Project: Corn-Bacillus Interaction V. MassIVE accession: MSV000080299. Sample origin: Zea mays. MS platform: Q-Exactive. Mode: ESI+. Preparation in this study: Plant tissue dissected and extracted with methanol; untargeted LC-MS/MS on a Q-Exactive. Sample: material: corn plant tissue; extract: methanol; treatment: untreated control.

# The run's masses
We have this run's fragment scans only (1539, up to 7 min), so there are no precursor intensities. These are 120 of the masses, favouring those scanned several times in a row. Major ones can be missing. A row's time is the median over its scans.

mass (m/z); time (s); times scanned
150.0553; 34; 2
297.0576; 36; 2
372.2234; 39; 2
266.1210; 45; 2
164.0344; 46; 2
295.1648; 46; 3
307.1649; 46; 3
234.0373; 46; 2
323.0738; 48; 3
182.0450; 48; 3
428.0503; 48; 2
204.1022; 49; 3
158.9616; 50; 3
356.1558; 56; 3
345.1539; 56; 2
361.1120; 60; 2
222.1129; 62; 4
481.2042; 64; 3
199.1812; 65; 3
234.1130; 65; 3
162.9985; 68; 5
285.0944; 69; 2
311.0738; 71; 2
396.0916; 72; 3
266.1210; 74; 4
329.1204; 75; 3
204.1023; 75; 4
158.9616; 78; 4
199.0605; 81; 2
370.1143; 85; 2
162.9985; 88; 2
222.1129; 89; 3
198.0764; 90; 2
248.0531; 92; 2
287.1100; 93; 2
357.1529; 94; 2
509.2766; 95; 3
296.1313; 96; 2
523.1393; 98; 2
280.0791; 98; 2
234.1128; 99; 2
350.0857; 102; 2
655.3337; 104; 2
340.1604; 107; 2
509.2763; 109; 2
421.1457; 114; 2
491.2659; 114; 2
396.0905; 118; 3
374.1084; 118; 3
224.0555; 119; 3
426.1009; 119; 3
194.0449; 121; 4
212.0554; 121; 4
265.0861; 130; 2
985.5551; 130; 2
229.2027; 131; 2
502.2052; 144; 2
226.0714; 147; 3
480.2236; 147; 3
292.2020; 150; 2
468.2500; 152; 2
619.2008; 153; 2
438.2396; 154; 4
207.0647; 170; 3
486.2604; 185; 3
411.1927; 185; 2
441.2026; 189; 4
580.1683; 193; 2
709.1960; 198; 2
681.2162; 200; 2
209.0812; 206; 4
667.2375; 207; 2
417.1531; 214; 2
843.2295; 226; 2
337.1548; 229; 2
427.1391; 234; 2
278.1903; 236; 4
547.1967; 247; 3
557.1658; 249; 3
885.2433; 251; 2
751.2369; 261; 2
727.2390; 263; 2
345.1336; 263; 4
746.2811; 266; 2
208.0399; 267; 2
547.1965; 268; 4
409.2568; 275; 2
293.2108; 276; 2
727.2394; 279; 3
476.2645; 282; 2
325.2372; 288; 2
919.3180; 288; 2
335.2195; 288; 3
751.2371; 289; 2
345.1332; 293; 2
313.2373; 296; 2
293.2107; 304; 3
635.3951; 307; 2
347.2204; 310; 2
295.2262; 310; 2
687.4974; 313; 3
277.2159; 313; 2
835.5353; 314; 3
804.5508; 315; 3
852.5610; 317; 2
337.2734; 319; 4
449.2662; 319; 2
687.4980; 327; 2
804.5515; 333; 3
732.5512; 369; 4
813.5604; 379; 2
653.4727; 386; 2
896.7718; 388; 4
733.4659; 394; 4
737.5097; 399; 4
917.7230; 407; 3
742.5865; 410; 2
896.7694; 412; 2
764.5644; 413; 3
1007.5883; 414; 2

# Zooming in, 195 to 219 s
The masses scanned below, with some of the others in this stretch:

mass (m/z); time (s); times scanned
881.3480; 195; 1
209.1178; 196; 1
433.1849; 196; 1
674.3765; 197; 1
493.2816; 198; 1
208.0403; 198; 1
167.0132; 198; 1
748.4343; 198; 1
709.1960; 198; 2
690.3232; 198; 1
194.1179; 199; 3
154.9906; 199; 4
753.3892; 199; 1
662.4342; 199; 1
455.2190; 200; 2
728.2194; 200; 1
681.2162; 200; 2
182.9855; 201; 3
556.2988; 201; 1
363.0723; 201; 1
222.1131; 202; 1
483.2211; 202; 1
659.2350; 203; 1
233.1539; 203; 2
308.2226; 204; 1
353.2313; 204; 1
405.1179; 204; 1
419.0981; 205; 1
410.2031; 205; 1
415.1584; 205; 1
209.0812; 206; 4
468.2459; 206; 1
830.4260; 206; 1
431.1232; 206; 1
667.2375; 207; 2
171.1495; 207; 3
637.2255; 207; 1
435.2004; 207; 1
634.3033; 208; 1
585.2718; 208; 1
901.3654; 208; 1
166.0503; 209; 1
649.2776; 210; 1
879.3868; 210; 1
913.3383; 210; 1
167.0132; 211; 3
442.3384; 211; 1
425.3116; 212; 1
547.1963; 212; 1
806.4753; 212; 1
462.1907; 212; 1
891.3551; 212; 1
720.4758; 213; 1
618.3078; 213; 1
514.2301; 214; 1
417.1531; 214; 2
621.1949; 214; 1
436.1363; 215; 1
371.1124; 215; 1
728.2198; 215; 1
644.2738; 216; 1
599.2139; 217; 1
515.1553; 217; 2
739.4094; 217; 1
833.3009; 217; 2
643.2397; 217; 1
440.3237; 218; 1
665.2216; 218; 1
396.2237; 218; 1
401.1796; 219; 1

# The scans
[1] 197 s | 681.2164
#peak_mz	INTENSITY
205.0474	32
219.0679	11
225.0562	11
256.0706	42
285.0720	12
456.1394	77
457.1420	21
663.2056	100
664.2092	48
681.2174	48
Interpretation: C33H38NaO14+; most likely C33H38O14 as [M+Na]+. No structure assigned.

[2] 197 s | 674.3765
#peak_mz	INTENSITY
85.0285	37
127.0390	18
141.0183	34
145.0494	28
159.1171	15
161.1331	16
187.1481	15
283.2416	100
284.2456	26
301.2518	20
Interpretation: C33H56NO13+; most likely C33H52O13 as [M+NH4]+. No structure assigned. Likely class: Steroids and steroid derivatives.

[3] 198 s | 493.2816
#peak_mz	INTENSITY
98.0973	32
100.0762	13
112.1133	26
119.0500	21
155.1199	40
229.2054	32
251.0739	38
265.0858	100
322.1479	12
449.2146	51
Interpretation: By mass alone: 100.0762 C5H10NO+, 98.0973 C6H12N+.

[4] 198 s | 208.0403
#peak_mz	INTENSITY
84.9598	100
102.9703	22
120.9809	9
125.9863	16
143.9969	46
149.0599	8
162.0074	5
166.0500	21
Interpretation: Probably not a sample metabolite as such: calcium adduct ion, CaC7H10N3O2+.

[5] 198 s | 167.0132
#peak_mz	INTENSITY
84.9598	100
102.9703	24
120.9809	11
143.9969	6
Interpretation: Likely inorganic or metal-containing ion.

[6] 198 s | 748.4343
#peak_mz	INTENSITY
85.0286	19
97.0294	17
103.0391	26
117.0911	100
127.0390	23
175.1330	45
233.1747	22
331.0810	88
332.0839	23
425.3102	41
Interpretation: By mass alone: 117.0911 C6H13O2+, 103.0391 C4H7O3+, 85.0286 C4H5O2+.

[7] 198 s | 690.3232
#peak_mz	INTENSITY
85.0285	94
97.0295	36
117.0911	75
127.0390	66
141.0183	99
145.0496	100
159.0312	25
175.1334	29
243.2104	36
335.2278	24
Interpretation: By mass alone: 127.0390 C6H7O3+, 117.0911 C6H13O2+, 85.0285 C4H5O2+.

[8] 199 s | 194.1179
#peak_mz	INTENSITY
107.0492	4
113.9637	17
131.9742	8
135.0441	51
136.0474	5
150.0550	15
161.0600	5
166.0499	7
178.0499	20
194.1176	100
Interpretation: Precursor loses C3H9N to 135.0441. C11H16NO2+; most likely C11H15NO2 as [M+H]+. No structure assigned.

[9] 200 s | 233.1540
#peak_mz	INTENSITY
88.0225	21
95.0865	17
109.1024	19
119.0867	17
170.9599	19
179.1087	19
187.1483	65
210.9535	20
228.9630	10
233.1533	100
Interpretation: Precursor loses CH2O2 to 187.1483. Ion formula C15H21O2+; adduct and structure open.

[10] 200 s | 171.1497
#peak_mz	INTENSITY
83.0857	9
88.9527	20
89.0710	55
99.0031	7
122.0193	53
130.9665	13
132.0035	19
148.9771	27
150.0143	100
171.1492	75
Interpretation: Tentative composition C9H19N2O+. This spectrum alone may not be enough to confirm it. Some main peaks are unassigned, so the spectrum may be mixed.

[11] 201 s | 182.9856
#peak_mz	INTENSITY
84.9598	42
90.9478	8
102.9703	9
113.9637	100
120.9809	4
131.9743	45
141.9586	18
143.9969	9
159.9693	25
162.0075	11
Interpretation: Likely inorganic or metal-containing ion.

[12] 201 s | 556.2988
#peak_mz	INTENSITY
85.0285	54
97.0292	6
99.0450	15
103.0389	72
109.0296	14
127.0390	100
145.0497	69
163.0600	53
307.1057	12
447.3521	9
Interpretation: C24H46NO13+; most likely C24H42O13 as [M+NH4]+. No structure assigned. Likely class: Saccharolipids.

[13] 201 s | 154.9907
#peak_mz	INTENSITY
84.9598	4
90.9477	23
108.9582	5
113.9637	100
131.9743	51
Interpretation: Likely inorganic or metal-containing ion.

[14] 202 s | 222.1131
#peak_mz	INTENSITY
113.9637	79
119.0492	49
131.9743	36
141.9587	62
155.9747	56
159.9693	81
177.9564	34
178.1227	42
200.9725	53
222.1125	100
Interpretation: Precursor loses CO2 to 178.1227. Ion formula C12H16NO3+; adduct and structure open. This scan alone may not settle the call. Some main peaks are unassigned, so the spectrum may be mixed.

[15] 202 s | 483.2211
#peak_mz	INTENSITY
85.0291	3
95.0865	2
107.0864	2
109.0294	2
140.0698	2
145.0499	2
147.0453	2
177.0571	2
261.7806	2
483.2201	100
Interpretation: Tentative composition C22H36NaO10+. This ion alone may not settle the call.

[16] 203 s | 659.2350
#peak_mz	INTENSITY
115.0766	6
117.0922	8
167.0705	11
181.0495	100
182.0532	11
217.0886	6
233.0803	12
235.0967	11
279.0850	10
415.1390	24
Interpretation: Appears at about the same time as scan 1, and the two masses fit one molecule, C33H38O14, as [M+Na]+ there and [M+H]+ here. That would make the ion C33H39O14+.

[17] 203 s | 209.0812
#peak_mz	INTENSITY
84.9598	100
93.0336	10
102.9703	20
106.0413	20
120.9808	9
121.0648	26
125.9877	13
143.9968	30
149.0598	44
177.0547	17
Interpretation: Precursor loses CH4O to 177.0547, C2H4O2 to 149.0598. Ion formula C11H13O4+; adduct and structure open. Some main peaks are unassigned, so the spectrum may be mixed.

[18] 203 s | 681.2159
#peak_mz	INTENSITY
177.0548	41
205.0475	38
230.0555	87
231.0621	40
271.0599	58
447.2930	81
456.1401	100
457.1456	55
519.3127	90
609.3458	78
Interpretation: C33H38NaO14+; most likely C33H38O14 as [M+Na]+. No structure assigned. This scan alone may not settle the call.

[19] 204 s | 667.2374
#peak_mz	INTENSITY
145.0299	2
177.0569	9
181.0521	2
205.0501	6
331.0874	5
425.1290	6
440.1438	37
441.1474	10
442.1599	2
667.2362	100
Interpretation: Tentatively COc1cc(C(O)C(CO)Oc2c(OC)cc(C3OCC4C(c5cc(OC)c(O)c(OC)c5)OCC34)cc2OC)cc(OC)c1O or a related isomer (C33H40O13, [M+Na]+). Likely class: Furanoid lignans.
Chance of each structure for C33H40O13 [M+Na]+: COc1cc(C(O)C(CO)Oc2c(OC)cc(C3OCC4C(c5cc(OC)c(O)c(OC)c5)OCC34)cc2OC)cc(OC)c1O (35%) | COc1cc(C2OCC3C(c4cc(OC)c(OC(CO)C(O)c5ccc(OC)c(O)c5OC)c(OC)c4)OCC23)cc(OC)c1O (22%) | none of these (43%)

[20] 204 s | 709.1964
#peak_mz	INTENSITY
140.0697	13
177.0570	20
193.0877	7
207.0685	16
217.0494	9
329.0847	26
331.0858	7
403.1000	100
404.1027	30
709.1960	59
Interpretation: Tentative composition C30H38NaO18+.

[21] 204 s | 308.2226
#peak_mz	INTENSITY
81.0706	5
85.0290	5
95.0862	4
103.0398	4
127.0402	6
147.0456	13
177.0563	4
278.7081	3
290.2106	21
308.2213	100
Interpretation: Ion formula C18H30NO3+; adduct and structure open.
Chance of each structure for C18H29NO3 [M+H]+: O=C(O)CC1(CN2CC3(CCCCC3)CC2=O)CCCCC1 (11%) | CC1(C)CC2CC(C)(CN2C(=O)C2CCCC(C(=O)O)C2)C1 (6%) | none of these (83%)

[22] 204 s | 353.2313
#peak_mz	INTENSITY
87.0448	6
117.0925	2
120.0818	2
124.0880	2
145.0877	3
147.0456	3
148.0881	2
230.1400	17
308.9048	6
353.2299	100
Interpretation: By mass alone: 87.0448 C4H7O2+.

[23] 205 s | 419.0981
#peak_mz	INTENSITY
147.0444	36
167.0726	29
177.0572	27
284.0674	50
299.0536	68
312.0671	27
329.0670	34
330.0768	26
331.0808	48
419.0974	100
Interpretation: Ion formula C20H19O10+; adduct and structure open. This scan alone may not settle the call.

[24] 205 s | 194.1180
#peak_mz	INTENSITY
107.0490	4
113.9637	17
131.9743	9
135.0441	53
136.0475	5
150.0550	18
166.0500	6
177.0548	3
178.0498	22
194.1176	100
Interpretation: Precursor loses C3H9N to 135.0441. C11H16NO2+; most likely C11H15NO2 as [M+H]+. No structure assigned.

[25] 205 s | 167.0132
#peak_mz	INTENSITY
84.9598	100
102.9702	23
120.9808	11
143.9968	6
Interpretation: Likely inorganic or metal-containing ion.

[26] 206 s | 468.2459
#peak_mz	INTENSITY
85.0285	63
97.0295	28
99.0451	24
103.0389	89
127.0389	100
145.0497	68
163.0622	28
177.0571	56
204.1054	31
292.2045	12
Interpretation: Ion formula C20H38NO11+; adduct and structure open. This scan alone may not settle the call.

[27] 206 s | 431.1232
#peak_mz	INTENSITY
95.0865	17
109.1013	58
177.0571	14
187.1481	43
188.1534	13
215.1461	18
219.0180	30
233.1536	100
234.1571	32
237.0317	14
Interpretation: Tentative composition C21H25ClNaO6+.

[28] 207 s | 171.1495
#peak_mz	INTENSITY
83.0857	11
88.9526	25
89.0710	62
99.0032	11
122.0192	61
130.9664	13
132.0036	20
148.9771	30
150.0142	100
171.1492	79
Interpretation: Tentative composition C9H19N2O+. This spectrum alone may not be enough to confirm it. Some main peaks are unassigned, so the spectrum may be mixed.

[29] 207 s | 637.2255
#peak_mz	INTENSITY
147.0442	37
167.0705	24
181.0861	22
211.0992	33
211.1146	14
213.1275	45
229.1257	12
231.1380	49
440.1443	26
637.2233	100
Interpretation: Tentatively buddlenol C, COc1cc(C(O)C(CO)Oc2c(OC)cc(C3OCC4C(c5cc(OC)c(O)c(OC)c5)OCC34)cc2OC)ccc1O or a related isomer (C32H38O12, [M+Na]+). This scan alone may not settle the call.
Chance of each structure for C32H38O12 [M+Na]+: buddlenol C, COc1cc(C(O)C(CO)Oc2c(OC)cc(C3OCC4C(c5cc(OC)c(O)c(OC)c5)OCC34)cc2OC)ccc1O (36%) | COc1cc(C(O)C(OC)Oc2c(OC)cc(C3OCC4C(c5cc(OC)c(O)c(OC)c5)OCC34)cc2OC)ccc1O (3%) | COc1cc(C(O)C(CO)Oc2c(OC)cc(C3OC(c4cc(OC)c(O)c(OC)c4)C4COCC34)cc2OC)ccc1O (3%) | COc1cc(C2OCC3C(c4cc(OC)c(OC(CO)C(O)c5cccc(O)c5OC)c(OC)c4)OCC23)cc(OC)c1O (3%) | COc1ccc(C(O)C(CO)Oc2c(OC)cc(C3OCC4C(c5cc(OC)c(O)c(OC)c5)OCC34)cc2OC)cc1O (3%) | none of these (52%)

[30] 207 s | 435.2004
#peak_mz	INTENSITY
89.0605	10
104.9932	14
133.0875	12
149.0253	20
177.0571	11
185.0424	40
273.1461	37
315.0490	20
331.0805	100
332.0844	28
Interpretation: Precursor loses C6H10O5 to 273.1461. By mass alone: 89.0605 C4H9O2+.

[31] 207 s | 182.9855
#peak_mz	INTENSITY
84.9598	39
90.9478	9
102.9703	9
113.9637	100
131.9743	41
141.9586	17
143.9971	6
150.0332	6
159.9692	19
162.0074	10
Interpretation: Likely inorganic or metal-containing ion.

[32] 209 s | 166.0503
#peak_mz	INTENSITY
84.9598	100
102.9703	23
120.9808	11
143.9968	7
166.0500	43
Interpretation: Probably not a sample metabolite as such: calcium adduct ion, CaC2H12N3O3+.

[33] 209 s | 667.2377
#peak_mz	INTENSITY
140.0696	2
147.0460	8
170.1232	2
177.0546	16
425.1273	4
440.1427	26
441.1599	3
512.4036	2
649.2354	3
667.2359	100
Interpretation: C33H40NaO13+; most likely C33H40O13 as [M+Na]+. No structure assigned. This scan alone may not settle the call.
Chance of each structure for C33H40O13 [M+Na]+: COc1cc(C(O)C(CO)Oc2c(OC)cc(C3OCC4C(c5cc(OC)c(O)c(OC)c5)OCC34)cc2OC)cc(OC)c1O (9%) | COc1cc(C2OCC3C(c4cc(OC)c(OC(CO)C(O)c5ccc(OC)c(O)c5OC)c(OC)c4)OCC23)cc(OC)c1O (3%) | none of these (88%)

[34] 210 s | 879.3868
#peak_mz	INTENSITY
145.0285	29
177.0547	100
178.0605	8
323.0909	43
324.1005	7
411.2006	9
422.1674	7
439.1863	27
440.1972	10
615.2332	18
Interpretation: Tentative composition C48H55N4O12+. This scan alone may not settle the call.

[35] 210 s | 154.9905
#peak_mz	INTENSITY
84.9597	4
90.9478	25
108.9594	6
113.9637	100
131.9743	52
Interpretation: Likely inorganic or metal-containing ion.

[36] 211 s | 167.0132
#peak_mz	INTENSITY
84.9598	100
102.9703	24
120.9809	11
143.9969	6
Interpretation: Likely inorganic or metal-containing ion.

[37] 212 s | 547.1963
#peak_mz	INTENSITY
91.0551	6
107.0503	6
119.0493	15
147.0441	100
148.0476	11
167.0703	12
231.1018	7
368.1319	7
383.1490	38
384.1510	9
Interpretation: C31H31O9+; most likely C31H30O9 as [M+H]+. No structure assigned.

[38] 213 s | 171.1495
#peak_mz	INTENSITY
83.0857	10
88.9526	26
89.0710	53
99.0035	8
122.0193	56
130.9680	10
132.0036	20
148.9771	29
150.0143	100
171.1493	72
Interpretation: Tentative composition C9H19N2O+. This spectrum alone may not be enough to confirm it. Some main peaks are unassigned, so the spectrum may be mixed.

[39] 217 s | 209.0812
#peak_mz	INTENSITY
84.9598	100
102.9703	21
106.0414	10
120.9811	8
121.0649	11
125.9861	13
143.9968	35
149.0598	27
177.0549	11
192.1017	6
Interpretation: Precursor loses CH4O to 177.0549, C2H4O2 to 149.0598. Ion formula C11H13O4+; adduct and structure open. This scan alone may not settle the call. Some main peaks are unassigned, so the spectrum may be mixed.

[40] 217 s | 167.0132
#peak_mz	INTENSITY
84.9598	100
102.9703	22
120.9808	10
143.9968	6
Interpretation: Likely inorganic or metal-containing ion.

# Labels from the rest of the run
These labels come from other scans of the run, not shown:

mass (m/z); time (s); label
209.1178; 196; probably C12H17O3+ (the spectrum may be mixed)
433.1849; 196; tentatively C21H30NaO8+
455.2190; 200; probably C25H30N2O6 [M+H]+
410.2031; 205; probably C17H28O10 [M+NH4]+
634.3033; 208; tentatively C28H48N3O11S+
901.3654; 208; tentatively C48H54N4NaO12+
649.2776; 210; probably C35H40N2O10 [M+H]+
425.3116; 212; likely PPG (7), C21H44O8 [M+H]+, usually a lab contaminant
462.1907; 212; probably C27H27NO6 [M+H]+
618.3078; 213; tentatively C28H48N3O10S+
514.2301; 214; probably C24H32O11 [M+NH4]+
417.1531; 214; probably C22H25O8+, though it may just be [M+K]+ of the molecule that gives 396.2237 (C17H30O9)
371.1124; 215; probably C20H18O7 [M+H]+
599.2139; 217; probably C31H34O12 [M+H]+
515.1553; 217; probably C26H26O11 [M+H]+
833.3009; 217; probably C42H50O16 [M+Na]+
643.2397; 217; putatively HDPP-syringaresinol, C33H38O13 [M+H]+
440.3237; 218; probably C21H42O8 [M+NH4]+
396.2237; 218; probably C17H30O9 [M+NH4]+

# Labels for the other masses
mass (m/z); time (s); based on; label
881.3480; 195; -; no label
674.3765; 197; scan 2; probably C33H52O13 [M+NH4]+
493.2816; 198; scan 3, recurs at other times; no label (perhaps background, or a peak's tail)
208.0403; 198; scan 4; probably a calcium adduct ion
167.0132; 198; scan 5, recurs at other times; probably an inorganic or metal-containing ion (perhaps background, or a peak's tail)
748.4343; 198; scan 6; no label
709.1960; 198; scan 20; tentatively C30H38NaO18+
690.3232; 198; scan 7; no label
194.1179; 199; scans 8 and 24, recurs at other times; probably C11H15NO2 [M+H]+ (perhaps background, or a peak's tail)
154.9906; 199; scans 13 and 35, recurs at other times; probably an inorganic or metal-containing ion (perhaps background, or a peak's tail)
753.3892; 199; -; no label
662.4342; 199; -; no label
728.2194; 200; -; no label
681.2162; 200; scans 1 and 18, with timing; probably [M+Na]+ of the molecule that gives 659.2350 (C33H38O14)
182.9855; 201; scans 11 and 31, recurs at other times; probably an inorganic or metal-containing ion (perhaps background, or a peak's tail)
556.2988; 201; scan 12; probably C24H42O13 [M+NH4]+
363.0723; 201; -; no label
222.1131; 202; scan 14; probably C12H16NO3+ (the spectrum may be mixed)
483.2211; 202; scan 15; tentatively C22H36NaO10+
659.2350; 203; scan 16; probably C33H38O14 [M+H]+
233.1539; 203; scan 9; probably C15H21O2+
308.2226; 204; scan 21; C18H30NO3+
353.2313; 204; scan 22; no label
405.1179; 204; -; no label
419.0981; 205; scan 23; probably C20H19O10+
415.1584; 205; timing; probably [M+Na]+ of the molecule that gives 410.2031 (C17H28O10)
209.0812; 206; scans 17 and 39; probably C11H13O4+ (the spectrum may be mixed)
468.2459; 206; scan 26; probably C20H38NO11+
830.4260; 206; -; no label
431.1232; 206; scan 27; tentatively C21H25ClNaO6+
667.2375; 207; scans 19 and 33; tentatively COc1cc(C(O)C(CO)Oc2c(OC)cc(C3OCC4C(c5cc(OC)c(O)c(OC)c5)OCC34)cc2OC)cc(OC)c1O or an isomer, C33H40O13 [M+Na]+
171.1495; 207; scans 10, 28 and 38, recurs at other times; tentatively C9H19N2O+ (the spectrum may be mixed) (perhaps background, or a peak's tail)
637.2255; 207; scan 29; tentatively buddlenol C or an isomer, C32H38O12 [M+Na]+
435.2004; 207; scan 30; no label
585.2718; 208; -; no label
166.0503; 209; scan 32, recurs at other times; probably a calcium adduct ion (perhaps background, or a peak's tail)
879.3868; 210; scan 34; tentatively C48H55N4O12+
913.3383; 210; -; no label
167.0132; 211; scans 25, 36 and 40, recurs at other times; probably an inorganic or metal-containing ion (perhaps background, or a peak's tail)
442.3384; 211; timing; probably [M+NH4]+ of the molecule that gives 425.3116 (likely PPG (7)), usually a lab contaminant
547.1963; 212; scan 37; probably C31H30O9 [M+H]+
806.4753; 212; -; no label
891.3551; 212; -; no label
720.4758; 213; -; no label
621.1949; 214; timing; probably [M+Na]+ of the molecule that gives 599.2139 (C31H34O12)
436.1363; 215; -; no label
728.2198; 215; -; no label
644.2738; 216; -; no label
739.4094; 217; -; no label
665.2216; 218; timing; probably [M+Na]+ of the molecule that gives 643.2397 (putatively HDPP-syringaresinol)
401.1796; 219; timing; probably [M+Na]+ of the molecule that gives 396.2237 (C17H30O9)

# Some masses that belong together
- At 203 s, 2 masses probably come from one molecule, C33H38O14: 659.2350 [M+H]+ and 681.2162 [M+Na]+.
- At 205 s, 2 masses probably come from one molecule, C17H28O10: 410.2031 [M+NH4]+ and 415.1584 [M+Na]+.
- At 212 s, 2 masses probably come from one molecule, likely PPG (7) (C21H44O8), usually a lab contaminant: 425.3116 [M+H]+ and 442.3384 [M+NH4]+.
- At 217 s, 2 masses probably come from one molecule, C31H34O12: 599.2139 [M+H]+ and 621.1949 [M+Na]+.
- At 217 s, 2 masses probably come from one molecule, putatively HDPP-syringaresinol (C33H38O13): 643.2397 [M+H]+ and 665.2216 [M+Na]+.
- At 218 s, 2 masses probably come from one molecule, C17H30O9: 396.2237 [M+NH4]+ and 401.1796 [M+Na]+.